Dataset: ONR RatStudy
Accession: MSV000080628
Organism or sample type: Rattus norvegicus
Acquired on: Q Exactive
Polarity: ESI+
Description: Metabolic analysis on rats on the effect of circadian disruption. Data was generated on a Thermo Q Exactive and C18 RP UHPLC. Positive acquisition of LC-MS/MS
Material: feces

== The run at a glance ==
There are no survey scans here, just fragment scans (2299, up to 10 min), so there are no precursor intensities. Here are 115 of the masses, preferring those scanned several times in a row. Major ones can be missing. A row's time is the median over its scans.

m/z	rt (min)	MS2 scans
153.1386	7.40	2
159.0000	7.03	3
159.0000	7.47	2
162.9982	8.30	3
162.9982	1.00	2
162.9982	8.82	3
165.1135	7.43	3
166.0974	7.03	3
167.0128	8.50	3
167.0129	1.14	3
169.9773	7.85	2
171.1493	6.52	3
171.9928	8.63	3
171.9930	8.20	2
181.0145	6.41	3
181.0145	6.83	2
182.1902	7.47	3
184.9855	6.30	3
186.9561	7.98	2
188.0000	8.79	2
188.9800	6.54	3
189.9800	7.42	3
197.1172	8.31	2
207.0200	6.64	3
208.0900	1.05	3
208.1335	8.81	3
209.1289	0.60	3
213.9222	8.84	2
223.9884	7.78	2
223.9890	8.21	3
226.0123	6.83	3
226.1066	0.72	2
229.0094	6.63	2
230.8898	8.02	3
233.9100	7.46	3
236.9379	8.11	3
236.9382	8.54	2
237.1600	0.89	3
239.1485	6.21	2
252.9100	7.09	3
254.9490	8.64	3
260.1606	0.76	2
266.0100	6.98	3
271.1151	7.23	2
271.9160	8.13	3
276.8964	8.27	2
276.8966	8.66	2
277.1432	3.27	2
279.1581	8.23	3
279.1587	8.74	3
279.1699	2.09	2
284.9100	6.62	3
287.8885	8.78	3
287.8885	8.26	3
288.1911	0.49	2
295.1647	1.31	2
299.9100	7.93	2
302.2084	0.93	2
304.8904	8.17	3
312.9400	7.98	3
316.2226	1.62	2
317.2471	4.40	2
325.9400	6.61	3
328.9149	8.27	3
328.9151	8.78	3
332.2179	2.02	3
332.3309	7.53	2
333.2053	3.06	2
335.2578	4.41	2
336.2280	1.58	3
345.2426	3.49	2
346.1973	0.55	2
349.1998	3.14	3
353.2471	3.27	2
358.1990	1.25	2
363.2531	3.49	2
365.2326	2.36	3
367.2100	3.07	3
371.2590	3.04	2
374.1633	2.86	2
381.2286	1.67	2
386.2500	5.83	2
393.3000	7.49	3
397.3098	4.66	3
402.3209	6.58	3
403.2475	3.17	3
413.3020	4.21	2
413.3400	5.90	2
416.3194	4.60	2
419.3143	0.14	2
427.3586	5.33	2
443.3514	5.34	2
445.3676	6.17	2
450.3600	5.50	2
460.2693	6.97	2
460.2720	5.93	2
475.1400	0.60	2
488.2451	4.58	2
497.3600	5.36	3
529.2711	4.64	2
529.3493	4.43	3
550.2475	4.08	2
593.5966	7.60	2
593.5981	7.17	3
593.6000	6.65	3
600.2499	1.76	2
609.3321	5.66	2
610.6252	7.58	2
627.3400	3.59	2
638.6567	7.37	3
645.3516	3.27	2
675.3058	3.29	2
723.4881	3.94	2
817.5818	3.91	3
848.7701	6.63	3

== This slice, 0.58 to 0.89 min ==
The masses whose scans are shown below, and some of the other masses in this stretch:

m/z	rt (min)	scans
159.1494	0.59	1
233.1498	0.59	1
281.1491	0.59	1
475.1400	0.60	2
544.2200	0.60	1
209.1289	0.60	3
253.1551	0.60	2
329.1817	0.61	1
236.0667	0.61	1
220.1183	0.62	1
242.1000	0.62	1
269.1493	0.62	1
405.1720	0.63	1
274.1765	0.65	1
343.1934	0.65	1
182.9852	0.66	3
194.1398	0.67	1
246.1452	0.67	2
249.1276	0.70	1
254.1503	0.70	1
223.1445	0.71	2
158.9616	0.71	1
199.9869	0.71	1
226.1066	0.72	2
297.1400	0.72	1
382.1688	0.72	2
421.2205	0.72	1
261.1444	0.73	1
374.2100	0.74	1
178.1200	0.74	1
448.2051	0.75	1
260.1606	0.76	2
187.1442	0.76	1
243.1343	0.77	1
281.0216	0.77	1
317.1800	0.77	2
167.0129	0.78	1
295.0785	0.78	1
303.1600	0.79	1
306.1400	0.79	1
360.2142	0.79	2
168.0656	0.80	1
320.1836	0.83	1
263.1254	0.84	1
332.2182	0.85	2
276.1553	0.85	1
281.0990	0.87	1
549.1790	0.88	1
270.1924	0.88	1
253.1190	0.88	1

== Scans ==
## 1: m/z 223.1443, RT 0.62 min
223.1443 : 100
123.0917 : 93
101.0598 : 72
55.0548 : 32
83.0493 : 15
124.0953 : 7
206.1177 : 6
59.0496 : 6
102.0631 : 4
Best ion formula, uncertain: C12H19N2O2+. (p = 0.84)

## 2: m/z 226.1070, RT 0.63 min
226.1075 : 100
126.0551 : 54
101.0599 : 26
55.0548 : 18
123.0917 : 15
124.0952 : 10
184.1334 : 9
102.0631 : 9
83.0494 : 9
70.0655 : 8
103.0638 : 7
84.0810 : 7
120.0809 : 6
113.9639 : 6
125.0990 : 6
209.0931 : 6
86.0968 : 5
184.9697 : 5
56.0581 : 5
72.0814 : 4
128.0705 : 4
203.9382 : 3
Likely formula C11H15NO4 ([M+H]+, ion C11H16NO4+). (p = 0.83).
Chance of each structure for C11H15NO4 [M+H]+:
- 5-(3-hydroxy-2-methyl-4-oxo-1-pyridinyl)pentanoic acid, Cc1c(O)c(=O)ccn1CCCCC(=O)O: 9%
- Cc1cc(O)cc(=O)n1CCCCC(=O)O (in silico): 5%
- none of these: 86%

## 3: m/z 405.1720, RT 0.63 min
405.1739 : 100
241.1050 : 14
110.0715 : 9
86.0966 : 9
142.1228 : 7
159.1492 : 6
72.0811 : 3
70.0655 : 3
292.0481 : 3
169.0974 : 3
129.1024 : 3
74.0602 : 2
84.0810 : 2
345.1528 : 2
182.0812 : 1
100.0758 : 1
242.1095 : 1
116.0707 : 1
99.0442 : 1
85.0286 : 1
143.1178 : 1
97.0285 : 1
Low-mass fragments fit 142.1228 C8H16NO+, 129.1024 C6H13N2O+, 86.0966 C5H12N+, 72.0811 C4H10N+, 70.0655 C4H8N+. Commonly read as 86.0966 (leucine or isoleucine immonium), 70.0655 (proline immonium), though other structures fit. Ranked ion formulas (unconfirmed): C14H25N6O8+ 0.09. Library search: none.

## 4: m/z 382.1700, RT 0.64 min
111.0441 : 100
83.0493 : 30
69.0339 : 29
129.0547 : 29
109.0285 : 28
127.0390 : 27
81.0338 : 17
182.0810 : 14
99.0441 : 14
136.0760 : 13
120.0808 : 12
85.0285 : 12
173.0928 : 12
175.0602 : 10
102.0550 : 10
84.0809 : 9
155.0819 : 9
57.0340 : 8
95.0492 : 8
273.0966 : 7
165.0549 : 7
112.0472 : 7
Assigned product ions: 111.0441 C6H7O2+, 83.0493 C5H7O+, 69.0339 C4H5O+. Likely formula C15H24O10 ([M+NH4]+, ion C15H28NO10+). (p = 0.93)

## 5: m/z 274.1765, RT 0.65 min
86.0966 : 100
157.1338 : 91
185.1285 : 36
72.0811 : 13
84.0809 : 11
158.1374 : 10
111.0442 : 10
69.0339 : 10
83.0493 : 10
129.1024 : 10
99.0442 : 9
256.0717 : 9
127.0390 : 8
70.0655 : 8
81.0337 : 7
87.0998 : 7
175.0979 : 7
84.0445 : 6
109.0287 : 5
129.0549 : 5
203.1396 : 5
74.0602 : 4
Peaks explained: 185.1285 C9H17N2O2+, 157.1338 C8H17N2O+, 111.0442 C6H7O2+, 86.0966 C5H12N+, 84.0809 C5H10N+, 72.0811 C4H10N+. Likely formula C12H23N3O4 ([M+H]+, ion C12H24N3O4+). (p = 0.96).
Chance of each structure for C12H23N3O4 [M+H]+:
- Ile-Ala-Ala, CCC(C)C(N)C(=O)NC(C)C(=O)NC(C)C(=O)O: 15%
- Leu-Ala-Ala, CC(C)CC(N)C(=O)NC(C)C(=O)NC(C)C(=O)O: 11%
- none of these: 74%

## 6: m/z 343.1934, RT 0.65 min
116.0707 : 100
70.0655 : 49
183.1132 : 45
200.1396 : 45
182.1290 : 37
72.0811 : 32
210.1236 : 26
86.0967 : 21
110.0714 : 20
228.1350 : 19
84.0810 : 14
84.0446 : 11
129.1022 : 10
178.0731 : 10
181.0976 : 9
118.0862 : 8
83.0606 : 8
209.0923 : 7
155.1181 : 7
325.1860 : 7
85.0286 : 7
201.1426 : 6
Low-mass fragments fit 116.0707 C5H10NO2+, 86.0967 C5H12N+, 84.0810 C5H10N+, 72.0811 C4H10N+, 70.0655 C4H8N+. Commonly read as 86.0967 (leucine or isoleucine immonium), 70.0655 (proline immonium), though other structures fit. Formula: undetermined. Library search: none.

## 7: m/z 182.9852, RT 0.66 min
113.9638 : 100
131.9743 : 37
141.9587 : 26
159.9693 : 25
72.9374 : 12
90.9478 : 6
Likely inorganic or metal-containing ion. (p = 0.80)

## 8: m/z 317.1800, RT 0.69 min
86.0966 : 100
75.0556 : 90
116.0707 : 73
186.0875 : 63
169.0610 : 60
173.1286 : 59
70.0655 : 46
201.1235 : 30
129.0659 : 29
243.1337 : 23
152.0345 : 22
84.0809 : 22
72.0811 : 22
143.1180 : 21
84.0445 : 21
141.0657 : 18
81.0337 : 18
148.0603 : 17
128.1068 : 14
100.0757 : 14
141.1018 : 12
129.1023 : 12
Likely formula C13H24N4O5 ([M+H]+, ion C13H25N4O5+). (p = 0.81)

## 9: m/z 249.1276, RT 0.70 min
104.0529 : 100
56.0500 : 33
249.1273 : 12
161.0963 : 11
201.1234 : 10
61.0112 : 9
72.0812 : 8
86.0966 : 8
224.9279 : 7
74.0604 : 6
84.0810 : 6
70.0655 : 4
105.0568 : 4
Putatively met-val (C10H20N2O3S, [M+H]+): C(NC(=O)C(N)CCSC)(C(=O)O)C(C)C Stereochemistry is not determined.

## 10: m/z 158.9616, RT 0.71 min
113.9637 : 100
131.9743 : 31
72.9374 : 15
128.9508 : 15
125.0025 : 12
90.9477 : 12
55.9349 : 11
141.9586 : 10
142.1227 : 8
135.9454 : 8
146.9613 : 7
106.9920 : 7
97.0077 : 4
Likely salt cluster ion. (p = 0.80)

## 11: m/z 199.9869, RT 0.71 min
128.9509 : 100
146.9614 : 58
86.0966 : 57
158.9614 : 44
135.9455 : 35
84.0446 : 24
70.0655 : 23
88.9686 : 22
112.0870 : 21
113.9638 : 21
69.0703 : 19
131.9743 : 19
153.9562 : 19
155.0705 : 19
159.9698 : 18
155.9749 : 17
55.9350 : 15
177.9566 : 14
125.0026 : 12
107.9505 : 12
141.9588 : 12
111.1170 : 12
Likely inorganic or metal-containing ion. (p = 0.80)

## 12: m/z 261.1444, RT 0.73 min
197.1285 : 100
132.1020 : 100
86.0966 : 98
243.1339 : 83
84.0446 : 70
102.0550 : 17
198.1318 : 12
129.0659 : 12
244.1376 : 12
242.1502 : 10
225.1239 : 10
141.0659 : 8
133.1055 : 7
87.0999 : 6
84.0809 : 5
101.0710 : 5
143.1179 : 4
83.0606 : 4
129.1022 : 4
Fragment formulas: 197.1285 C10H17N2O2+, 132.1020 C6H14NO2+. Likely formula C11H20N2O5 ([M+H]+, ion C11H21N2O5+). (p = 0.98).
Chance of each structure for C11H20N2O5 [M+H]+:
- glutamylisoleucine, CCC(C)C(NC(=O)C(N)CCC(=O)O)C(=O)O: 43%
- Glu-Leu, CC(C)CC(NC(=O)C(N)CCC(=O)O)C(=O)O: 3%
- gamma-Glu-Ile, CCC(C)C(NC(=O)CCC(N)C(=O)O)C(=O)O: 3%
- none of these: 51%

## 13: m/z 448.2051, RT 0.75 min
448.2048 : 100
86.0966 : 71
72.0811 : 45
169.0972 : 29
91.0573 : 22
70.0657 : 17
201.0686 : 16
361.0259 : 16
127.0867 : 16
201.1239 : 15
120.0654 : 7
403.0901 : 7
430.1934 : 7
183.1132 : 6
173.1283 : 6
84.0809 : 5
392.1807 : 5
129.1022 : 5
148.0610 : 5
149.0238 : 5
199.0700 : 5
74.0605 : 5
Low-mass fragments fit 120.0654 C4H10NO3+, 86.0966 C5H12N+, 84.0809 C5H10N+, 72.0811 C4H10N+, 70.0657 C4H8N+. Commonly read as 86.0966 (leucine or isoleucine immonium), 70.0657 (proline immonium), though other structures fit. Ranked ion formulas (unconfirmed): C20H31N3NaO7+ 0.11. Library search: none.

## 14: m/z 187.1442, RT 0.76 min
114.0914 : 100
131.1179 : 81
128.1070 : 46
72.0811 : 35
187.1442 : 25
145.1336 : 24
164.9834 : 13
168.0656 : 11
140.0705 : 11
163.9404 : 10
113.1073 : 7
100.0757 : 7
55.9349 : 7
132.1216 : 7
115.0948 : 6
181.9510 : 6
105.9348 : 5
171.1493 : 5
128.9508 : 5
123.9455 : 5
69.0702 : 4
Likely formula C9H18N2O2 ([M+H]+, ion C9H19N2O2+). (p = 0.96).
Chance of each structure for C9H18N2O2 [M+H]+:
- N-(4-acetamidobutyl)propanamide, CCC(=O)NCCCCNC(C)=O (in silico): 23%
- none of these: 77%

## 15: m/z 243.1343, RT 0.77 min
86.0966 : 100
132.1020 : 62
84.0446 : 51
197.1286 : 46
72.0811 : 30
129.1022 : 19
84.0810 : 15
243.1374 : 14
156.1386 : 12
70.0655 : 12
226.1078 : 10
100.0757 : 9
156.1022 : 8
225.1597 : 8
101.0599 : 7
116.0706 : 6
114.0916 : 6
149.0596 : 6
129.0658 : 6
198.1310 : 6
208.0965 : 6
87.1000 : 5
Appears at about the same time as scan 2, and together they fit one molecule, C11H15NO4, as [M+H]+ there and [M+NH4]+ here. The ion is then C11H19N2O4+.

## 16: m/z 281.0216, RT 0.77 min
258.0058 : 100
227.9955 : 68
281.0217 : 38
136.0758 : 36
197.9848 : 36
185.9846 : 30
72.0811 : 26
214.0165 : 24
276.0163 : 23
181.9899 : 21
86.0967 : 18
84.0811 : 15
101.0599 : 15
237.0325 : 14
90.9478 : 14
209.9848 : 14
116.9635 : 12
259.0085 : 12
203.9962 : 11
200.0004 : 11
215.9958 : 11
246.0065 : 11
Precursor loses CO2 to 237.0325. Low-mass fragments fit 72.0811 C4H10N+. Formula: undetermined. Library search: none.

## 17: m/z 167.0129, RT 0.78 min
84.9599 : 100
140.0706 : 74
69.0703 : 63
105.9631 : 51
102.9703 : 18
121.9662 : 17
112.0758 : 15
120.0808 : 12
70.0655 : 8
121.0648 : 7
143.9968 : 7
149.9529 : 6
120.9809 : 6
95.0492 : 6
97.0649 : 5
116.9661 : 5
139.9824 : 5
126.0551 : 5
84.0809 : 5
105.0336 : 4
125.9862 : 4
Likely inorganic or metal-containing ion. This scan alone may not settle the call. (p = 0.78)

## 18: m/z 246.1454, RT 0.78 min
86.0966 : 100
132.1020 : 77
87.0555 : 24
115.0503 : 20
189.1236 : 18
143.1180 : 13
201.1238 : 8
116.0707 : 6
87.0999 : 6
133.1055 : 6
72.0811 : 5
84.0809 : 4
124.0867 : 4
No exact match. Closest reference: aspartylleucine, CC(C)CC(NC(=O)C(N)CC(=O)O)C(=O)O ([M+H]+ 247.1288), shifted by -0.9840 (+HN -O). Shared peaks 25, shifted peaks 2. Ion C10H20N3O4+, neutral C10H19N3O4. Most simply O replaced by NH (such as acid to amide), position undetermined. The formula is firmer than the structure.

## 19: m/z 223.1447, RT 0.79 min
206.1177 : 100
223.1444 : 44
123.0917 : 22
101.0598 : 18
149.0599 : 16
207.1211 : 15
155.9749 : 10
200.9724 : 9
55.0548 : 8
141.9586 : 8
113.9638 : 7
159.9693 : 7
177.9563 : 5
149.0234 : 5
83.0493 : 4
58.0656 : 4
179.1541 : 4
Ion formula C12H19N2O2+; adduct and structure open. (p = 0.97)

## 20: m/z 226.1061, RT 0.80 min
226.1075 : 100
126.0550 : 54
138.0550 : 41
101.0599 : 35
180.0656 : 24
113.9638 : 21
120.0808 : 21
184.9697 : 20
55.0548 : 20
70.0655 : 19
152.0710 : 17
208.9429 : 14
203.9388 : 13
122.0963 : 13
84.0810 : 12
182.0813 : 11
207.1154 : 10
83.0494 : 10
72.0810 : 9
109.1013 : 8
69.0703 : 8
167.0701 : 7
Likely formula C11H15NO4 ([M+H]+, ion C11H16NO4+). This scan alone may not settle the call. (p = 0.71)

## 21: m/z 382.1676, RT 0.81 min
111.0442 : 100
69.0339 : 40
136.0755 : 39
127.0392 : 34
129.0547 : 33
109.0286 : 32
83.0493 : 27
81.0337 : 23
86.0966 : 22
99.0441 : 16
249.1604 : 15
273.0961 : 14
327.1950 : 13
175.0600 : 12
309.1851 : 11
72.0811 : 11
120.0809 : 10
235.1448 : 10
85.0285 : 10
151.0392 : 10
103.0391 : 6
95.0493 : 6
Fragments: 111.0442 C6H7O2+, 69.0339 C4H5O+. Ion formula C15H28NO10+; adduct and structure open. (p = 0.93)

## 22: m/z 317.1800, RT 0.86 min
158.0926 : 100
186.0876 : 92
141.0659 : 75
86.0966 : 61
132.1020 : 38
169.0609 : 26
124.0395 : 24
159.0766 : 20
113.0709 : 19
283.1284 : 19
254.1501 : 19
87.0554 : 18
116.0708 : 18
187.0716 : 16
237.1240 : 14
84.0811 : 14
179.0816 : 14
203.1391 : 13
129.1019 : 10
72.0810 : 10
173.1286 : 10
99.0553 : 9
Fragments: 186.0876 C7H12N3O3+, 158.0926 C6H12N3O2+, 141.0659 C6H9N2O2+. Likely formula C13H24N4O5 ([M+H]+, ion C13H25N4O5+). (p = 0.99).
Chance of each structure for C13H24N4O5 [M+H]+:
- Asn-Ala-Ile, CCC(C)C(NC(=O)C(C)NC(=O)C(N)CC(N)=O)C(=O)O: 11%
- Asn-Ala-Leu, CC(C)CC(NC(=O)C(C)NC(=O)C(N)CC(N)=O)C(=O)O: 11%
- none of these: 78%

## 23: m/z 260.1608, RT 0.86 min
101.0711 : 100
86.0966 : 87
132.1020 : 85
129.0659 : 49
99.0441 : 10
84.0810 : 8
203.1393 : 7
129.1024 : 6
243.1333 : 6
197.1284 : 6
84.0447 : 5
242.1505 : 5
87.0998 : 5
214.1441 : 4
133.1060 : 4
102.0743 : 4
Fragments: 132.1020 C6H14NO2+, 129.0659 C5H9N2O2+, 101.0711 C4H9N2O+, 99.0441 C5H7O2+, 86.0966 C5H12N+, 84.0810 C5H10N+. Likely formula C11H21N3O4 ([M+H]+, ion C11H22N3O4+). (p = 1.00)

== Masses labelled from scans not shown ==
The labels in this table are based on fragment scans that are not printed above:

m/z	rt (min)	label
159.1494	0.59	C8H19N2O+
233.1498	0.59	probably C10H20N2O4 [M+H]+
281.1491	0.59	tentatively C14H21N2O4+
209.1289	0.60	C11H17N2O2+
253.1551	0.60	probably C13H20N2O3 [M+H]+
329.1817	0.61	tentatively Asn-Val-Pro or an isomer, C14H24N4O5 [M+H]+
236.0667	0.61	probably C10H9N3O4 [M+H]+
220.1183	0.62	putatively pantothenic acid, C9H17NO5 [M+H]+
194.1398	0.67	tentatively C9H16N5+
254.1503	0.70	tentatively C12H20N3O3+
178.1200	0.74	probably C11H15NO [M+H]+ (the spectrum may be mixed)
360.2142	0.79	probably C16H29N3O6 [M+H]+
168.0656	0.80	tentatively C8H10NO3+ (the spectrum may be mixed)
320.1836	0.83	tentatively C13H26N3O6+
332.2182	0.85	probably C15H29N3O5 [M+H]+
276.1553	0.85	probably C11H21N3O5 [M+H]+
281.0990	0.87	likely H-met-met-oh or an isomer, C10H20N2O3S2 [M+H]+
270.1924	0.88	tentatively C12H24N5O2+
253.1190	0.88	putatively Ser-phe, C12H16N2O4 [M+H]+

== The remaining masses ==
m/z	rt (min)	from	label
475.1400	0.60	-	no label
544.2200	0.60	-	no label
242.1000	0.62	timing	probably [M+Na]+ of the molecule that gives 220.1183 (putatively pantothenic acid)
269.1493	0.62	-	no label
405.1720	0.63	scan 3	no label
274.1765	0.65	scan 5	probably C12H23N3O4 [M+H]+
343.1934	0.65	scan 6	no label
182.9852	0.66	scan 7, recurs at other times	probably an inorganic or metal-containing ion (perhaps background, or a peak's tail)
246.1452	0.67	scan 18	probably C10H19N3O4 [M+H]+
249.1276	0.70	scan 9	putatively met-val, C10H20N2O3S [M+H]+
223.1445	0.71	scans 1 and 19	tentatively C12H19N2O2+
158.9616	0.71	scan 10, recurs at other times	probably a salt cluster ion (perhaps background, or a peak's tail)
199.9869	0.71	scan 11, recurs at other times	probably an inorganic or metal-containing ion (perhaps background, or a peak's tail)
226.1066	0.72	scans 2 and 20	probably C11H15NO4 [M+H]+
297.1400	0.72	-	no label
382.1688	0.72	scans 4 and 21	probably C15H24O10 [M+NH4]+
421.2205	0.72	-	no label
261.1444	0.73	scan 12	probably C11H20N2O5 [M+H]+
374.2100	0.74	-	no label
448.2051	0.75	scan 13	no label
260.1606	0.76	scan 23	probably C11H21N3O4 [M+H]+
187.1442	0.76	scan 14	probably C9H18N2O2 [M+H]+
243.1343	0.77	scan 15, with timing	probably [M+NH4]+ of the molecule that gives 226.1066 (C11H15NO4)
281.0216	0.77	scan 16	no label
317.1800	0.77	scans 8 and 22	probably C13H24N4O5 [M+H]+
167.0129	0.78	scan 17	probably an inorganic or metal-containing ion
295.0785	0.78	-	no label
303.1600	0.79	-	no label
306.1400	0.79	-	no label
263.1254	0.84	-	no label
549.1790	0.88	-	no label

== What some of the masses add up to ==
- At 0.62 min, 2 masses probably come from one molecule, putatively pantothenic acid (C9H17NO5): 220.1183 [M+H]+ and 242.1000 [M+Na]+.
- At 0.72 min, 2 masses probably come from one molecule, C11H15NO4: 226.1066 [M+H]+ and 243.1343 [M+NH4]+.